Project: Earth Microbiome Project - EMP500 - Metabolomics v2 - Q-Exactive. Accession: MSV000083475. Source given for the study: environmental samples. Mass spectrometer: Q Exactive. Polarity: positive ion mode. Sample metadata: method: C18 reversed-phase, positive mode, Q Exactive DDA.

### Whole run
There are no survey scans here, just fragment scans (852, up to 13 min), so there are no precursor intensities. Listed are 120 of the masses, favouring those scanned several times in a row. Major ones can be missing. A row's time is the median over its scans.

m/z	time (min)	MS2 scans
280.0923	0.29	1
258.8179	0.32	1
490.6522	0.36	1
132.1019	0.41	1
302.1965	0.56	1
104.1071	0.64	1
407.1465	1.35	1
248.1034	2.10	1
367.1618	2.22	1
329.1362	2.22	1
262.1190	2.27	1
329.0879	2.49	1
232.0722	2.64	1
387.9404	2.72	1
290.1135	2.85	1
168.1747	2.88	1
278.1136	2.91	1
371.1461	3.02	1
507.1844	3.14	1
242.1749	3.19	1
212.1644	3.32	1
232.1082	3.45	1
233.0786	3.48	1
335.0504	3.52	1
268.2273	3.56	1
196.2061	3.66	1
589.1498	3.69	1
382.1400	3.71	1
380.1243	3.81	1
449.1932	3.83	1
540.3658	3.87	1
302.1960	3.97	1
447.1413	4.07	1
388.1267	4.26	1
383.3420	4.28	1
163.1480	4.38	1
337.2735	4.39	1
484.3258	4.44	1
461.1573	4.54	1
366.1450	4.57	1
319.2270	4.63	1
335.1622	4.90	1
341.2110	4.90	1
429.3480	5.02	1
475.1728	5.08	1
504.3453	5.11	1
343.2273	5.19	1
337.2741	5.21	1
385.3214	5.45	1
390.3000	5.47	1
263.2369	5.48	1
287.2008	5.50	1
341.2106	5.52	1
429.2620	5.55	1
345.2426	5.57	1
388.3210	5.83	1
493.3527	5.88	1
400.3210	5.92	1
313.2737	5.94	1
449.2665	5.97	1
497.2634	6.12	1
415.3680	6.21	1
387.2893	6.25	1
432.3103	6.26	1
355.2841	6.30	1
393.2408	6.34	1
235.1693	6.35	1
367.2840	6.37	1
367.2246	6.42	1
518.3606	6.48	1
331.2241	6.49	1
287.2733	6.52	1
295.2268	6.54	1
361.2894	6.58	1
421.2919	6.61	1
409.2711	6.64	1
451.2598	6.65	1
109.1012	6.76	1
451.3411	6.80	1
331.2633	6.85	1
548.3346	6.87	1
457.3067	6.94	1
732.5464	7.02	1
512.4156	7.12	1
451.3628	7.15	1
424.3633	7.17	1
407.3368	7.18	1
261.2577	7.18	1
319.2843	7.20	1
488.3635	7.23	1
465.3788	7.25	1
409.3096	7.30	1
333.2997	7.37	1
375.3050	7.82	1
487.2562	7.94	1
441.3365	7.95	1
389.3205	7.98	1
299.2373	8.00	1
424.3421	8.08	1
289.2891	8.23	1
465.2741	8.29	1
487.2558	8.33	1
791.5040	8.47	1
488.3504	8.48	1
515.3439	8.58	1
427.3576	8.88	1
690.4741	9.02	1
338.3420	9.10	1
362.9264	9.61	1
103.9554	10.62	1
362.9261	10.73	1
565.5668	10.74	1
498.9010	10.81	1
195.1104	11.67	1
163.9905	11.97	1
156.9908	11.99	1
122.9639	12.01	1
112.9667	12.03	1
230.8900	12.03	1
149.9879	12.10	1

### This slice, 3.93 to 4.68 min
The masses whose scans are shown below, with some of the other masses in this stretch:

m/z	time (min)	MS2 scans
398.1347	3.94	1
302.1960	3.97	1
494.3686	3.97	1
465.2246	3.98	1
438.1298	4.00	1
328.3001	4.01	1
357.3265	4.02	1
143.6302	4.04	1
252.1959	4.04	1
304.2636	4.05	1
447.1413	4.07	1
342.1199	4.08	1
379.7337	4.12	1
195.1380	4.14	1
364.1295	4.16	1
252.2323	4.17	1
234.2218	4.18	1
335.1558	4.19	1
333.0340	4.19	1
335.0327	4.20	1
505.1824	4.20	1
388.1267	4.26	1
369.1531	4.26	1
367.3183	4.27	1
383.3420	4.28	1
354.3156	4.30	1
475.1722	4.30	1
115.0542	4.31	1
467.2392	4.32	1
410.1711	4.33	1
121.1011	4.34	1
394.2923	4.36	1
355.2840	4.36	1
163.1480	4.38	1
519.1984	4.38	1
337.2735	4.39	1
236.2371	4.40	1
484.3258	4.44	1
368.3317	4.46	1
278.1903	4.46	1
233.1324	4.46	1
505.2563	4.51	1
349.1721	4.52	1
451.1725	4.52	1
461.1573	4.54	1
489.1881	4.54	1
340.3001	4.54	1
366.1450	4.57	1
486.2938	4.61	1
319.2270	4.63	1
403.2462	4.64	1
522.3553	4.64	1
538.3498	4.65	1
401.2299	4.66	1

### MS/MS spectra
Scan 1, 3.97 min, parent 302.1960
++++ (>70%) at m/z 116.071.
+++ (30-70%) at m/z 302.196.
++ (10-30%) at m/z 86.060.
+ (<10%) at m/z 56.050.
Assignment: Fragment formulas: 116.071 C5H10NO2+, 86.060 C4H8NO+. C15H28NO5+; most likely C15H27NO5 as [M+H]+. No structure assigned. Estimated probability 0.78.

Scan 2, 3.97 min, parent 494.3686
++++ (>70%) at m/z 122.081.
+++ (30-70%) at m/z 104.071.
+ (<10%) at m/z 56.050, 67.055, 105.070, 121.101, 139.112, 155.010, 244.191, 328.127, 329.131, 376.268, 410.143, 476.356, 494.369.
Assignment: Fragments: 376.268 C19H38NO6+, 122.081 C4H12NO3+, 104.071 C4H10NO2+, 56.050 C3H6N+. Best formula C25H51NO8 as [M+H]+; not identified further.

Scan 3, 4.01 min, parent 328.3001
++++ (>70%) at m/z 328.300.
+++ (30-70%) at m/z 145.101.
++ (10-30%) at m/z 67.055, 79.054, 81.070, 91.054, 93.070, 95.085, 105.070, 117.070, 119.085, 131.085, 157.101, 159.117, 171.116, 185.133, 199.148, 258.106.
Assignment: Assigned product ions: 171.116 C13H15+, 159.117 C12H15+, 145.101 C11H13+, 131.085 C10H11+, 117.070 C9H9+, 91.054 C7H7+. Tentative composition C23H38N+. Estimated probability 0.70.

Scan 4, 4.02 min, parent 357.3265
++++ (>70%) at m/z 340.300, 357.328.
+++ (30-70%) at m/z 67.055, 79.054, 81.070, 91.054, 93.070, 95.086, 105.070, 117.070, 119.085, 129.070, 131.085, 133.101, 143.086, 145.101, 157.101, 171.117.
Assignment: Assigned ions: 340.300 C24H38N+, 93.070 C7H9+, 81.070 C6H9+, 67.055 C5H7+. C24H41N2+; most likely C24H40N2 as [M+H]+. No structure assigned. Estimated probability 0.98.

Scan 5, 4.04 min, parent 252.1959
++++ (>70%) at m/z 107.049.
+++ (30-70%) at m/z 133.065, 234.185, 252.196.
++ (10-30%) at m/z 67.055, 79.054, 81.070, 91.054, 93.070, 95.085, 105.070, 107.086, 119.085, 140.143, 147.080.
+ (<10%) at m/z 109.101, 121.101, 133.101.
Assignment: Fragment formulas: 234.185 C15H24NO+, 107.049 C7H7O+. The ion is C15H26NO2+. Estimated probability 0.99.

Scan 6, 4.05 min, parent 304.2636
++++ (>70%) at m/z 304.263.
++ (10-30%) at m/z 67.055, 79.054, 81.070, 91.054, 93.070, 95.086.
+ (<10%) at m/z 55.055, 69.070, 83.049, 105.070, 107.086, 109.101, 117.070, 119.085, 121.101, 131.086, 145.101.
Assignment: Peaks explained: 95.086 C7H11+, 93.070 C7H9+, 91.054 C7H7+, 81.070 C6H9+, 79.054 C6H7+, 67.055 C5H7+. The ion is C20H34NO+. Estimated probability 1.00.

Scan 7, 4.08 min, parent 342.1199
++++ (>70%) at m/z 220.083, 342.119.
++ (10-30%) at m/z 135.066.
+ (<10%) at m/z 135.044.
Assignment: Peaks explained: 220.083 C9H10N5O2+, 135.066 C6H7N4+, 135.044 C8H7O2+. C16H16N5O4+; most likely C16H15N5O4 as [M+H]+. No structure assigned. Estimated probability 0.95.
Possible structures for C16H15N5O4 [M+H]+ (probability): clathridine A, CN1C(=O)N=C(Nc2nc(Cc3ccc4c(c3)OCO4)cn2C)C1=O 0.45; CNC1=NC(=Nc2nc(Cc3ccc4c(c3)OCO4)cn2C)C(=O)O1 0.20; other 0.35

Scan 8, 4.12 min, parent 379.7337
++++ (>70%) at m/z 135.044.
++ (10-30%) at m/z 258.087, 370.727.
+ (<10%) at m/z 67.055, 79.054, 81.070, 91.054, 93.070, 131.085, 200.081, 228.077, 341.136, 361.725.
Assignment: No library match. No formula scored well. By mass alone: 93.070 C7H9+, 81.070 C6H9+, 79.054 C6H7+, 67.055 C5H7+.

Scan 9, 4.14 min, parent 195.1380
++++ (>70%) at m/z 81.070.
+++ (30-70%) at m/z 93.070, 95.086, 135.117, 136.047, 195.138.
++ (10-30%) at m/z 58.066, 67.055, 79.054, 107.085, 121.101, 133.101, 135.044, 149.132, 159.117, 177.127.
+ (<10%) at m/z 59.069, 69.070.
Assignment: Fragment formulas: 135.117 C10H15+, 95.086 C7H11+, 81.070 C6H9+. The ion is C12H19O2+. Estimated probability 1.00.

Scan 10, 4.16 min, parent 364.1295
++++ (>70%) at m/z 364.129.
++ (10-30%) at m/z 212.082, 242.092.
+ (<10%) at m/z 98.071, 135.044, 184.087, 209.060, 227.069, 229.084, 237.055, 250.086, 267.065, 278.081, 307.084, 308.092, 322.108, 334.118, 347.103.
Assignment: Fragments: 308.092 C18H14NO4+, 242.092 C13H12N3O2+, 212.082 C12H10N3O+, 184.087 C11H10N3+. C20H18N3O4+; most likely C20H17N3O4 as [M+H]+. No structure assigned. Estimated probability 0.97.

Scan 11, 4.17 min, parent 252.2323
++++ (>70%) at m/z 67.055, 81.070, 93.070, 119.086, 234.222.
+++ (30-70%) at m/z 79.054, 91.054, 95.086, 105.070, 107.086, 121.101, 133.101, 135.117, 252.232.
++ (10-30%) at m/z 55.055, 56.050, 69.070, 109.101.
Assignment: Assigned ions: 234.222 C16H28N+, 93.070 C7H9+. The ion is C16H30NO+. Estimated probability 1.00.

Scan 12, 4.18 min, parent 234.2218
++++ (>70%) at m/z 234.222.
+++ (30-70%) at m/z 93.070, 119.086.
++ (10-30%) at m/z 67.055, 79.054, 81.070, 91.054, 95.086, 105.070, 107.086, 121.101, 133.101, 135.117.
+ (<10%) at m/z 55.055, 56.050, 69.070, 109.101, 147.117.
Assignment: Peaks explained: 119.086 C9H11+, 93.070 C7H9+, 81.070 C6H9+. The ion is C16H28N+. Estimated probability 1.00.

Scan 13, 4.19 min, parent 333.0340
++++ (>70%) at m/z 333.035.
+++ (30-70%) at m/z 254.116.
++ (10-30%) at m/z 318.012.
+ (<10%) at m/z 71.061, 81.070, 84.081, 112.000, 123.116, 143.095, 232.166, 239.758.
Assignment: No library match. No formula scored well. By mass alone: 84.081 C5H10N+, 81.070 C6H9+, 71.061 C3H7N2+.

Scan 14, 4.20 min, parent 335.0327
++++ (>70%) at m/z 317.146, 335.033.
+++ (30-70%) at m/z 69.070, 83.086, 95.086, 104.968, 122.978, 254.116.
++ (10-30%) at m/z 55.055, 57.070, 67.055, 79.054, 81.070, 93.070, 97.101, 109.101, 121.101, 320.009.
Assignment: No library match. No formula scored well. By mass alone: 97.101 C7H13+, 95.086 C7H11+, 83.086 C6H11+, 81.070 C6H9+, 69.070 C5H9+.

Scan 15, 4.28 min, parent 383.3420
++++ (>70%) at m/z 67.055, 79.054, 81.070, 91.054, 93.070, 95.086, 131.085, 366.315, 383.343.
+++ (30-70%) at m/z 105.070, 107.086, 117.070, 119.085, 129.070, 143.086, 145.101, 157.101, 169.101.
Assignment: Peaks explained: 91.054 C7H7+, 81.070 C6H9+, 67.055 C5H7+. Tentative composition C26H43N2+. Estimated probability 0.67.

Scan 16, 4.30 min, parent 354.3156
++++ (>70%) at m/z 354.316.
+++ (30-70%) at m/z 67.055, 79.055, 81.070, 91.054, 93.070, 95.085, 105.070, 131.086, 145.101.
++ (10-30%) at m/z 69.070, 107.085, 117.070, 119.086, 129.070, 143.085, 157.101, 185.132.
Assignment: Peaks explained: 131.086 C10H11+, 93.070 C7H9+, 91.054 C7H7+, 67.055 C5H7+. The ion is best explained as C25H40N+.

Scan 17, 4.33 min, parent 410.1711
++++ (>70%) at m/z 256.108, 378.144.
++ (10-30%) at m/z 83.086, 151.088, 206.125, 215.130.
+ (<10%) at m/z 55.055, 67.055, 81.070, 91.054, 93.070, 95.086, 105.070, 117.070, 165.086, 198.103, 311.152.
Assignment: Fragments: 378.144 C21H20N3O4+, 256.108 C14H14N3O2+, 83.086 C6H11+, 55.055 C4H7+. Tentative composition C22H24N3O5+. Estimated probability 0.58.

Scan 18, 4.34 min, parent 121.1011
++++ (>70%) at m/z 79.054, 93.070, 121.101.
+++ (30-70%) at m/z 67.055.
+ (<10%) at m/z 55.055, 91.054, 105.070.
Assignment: Assigned ions: 93.070 C7H9+, 79.054 C6H7+. The ion is C9H13+. Possibly formed in the source. Estimated probability 1.00.

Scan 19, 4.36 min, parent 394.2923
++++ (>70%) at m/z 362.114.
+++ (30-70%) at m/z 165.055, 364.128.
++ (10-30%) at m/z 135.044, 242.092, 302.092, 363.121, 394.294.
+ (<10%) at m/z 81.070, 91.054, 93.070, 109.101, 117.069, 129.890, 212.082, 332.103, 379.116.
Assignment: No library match. No formula scored well. By mass alone: 109.101 C8H13+, 93.070 C7H9+, 91.054 C7H7+.

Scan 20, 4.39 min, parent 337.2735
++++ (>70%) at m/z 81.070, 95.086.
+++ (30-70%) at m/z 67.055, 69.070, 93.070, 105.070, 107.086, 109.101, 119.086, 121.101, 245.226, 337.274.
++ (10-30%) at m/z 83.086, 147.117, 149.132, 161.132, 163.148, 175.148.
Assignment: Assigned product ions: 109.101 C8H13+, 95.086 C7H11+, 81.070 C6H9+, 67.055 C5H7+. The ion is C21H37O3+. Estimated probability 1.00.

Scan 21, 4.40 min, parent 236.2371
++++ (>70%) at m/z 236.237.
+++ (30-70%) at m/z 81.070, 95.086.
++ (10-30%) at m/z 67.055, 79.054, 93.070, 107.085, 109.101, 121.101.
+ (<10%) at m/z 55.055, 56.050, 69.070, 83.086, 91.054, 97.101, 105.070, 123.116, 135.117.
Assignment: Peaks explained: 109.101 C8H13+, 95.086 C7H11+, 81.070 C6H9+, 67.055 C5H7+. C16H30N+; most likely C16H29N as [M+H]+. No structure assigned. Estimated probability 0.80.
Possible structures for C16H29N [M+H]+ (probability): CCCCC=CC=CC=CCCCCCCN (in silico) 0.12; other 0.88

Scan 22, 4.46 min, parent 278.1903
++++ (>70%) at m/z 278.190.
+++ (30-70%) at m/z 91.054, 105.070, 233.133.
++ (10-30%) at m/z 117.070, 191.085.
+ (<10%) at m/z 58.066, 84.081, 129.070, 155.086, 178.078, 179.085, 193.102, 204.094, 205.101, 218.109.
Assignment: Assigned product ions: 233.133 C18H17+, 91.054 C7H7+. Amitriptyline, C20H23N, [M+H]+, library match (level 2). SMILES CN(C)CCC=C1c2ccccc2CCc2ccccc21 Regioisomers cannot be ruled out by MS2.

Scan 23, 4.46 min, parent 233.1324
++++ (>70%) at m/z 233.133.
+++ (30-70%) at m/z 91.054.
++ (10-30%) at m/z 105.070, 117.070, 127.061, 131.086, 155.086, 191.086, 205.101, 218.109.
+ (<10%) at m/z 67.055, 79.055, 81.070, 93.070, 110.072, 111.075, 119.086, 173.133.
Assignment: Peaks explained: 205.101 C16H13+, 191.086 C15H11+, 155.086 C12H11+, 117.070 C9H9+, 105.070 C8H9+, 91.054 C7H7+. The ion is C18H17+. Estimated probability 1.00.

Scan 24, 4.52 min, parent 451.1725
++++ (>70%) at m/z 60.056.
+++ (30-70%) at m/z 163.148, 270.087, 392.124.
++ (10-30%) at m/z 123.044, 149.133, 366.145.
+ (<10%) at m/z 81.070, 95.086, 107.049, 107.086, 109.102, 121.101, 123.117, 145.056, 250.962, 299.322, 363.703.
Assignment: Tentative composition C24H28NaO7+. Another ion of the same compound would help confirm this. Estimated probability 0.59.

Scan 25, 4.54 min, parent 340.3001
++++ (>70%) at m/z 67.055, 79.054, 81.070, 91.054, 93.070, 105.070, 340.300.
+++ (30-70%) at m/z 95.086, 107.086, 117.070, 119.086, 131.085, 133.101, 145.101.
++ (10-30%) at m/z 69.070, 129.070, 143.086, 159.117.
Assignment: Assigned ions: 91.054 C7H7+, 81.070 C6H9+, 67.055 C5H7+. Tentative composition C24H38N+. Estimated probability 0.59.

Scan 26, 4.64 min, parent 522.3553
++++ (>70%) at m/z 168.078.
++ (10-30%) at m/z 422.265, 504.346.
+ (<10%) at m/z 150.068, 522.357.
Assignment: Assigned ions: 504.346 C26H51NO6P+, 168.078 C5H15NO3P+. The ion is C26H53NO7P+. Estimated probability 0.99.

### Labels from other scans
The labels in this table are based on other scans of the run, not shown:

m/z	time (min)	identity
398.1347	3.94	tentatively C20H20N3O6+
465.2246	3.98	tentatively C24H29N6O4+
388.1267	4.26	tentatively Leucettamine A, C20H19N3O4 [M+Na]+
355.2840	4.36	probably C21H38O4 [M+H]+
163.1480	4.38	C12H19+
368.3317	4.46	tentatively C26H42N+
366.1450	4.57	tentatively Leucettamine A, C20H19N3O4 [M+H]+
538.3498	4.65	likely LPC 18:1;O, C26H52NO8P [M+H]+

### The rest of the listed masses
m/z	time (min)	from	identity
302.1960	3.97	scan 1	probably C15H27NO5 [M+H]+
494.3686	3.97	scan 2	probably C25H51NO8 [M+H]+
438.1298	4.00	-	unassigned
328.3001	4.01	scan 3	tentatively C23H38N+
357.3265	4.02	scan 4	probably C24H40N2 [M+H]+
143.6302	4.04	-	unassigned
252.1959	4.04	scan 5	C15H26NO2+
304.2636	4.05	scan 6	C20H34NO+
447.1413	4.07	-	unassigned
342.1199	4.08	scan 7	probably C16H15N5O4 [M+H]+
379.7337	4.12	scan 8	unassigned
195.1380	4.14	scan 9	C12H19O2+
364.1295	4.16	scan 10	probably C20H17N3O4 [M+H]+
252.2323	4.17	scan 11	C16H30NO+
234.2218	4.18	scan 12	C16H28N+
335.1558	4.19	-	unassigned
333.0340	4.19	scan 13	unassigned
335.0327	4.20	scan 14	unassigned
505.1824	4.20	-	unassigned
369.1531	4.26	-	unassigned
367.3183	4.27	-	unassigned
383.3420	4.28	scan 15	tentatively C26H43N2+
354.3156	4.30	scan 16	C25H40N+
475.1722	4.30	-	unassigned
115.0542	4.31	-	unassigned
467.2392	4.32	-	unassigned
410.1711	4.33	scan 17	tentatively C22H24N3O5+
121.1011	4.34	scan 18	C9H13+
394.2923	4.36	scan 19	unassigned
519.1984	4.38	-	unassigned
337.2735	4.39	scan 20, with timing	probably [M+H-H2O]+ of the molecule that gives 355.2840 (C21H38O4)
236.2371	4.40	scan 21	probably C16H29N [M+H]+
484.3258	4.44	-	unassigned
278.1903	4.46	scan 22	putatively Amitriptyline, C20H23N [M+H]+
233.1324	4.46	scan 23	C18H17+
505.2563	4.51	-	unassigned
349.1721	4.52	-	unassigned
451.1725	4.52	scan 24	tentatively C24H28NaO7+
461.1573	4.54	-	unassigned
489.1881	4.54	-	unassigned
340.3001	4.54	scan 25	tentatively C24H38N+
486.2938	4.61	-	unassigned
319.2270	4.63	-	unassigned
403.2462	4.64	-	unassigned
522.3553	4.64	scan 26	C26H53NO7P+
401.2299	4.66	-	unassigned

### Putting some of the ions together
- At 4.36 min, 2 masses probably come from one molecule, C21H38O4: 355.2840 [M+H]+ and 337.2735 [M+H-H2O]+.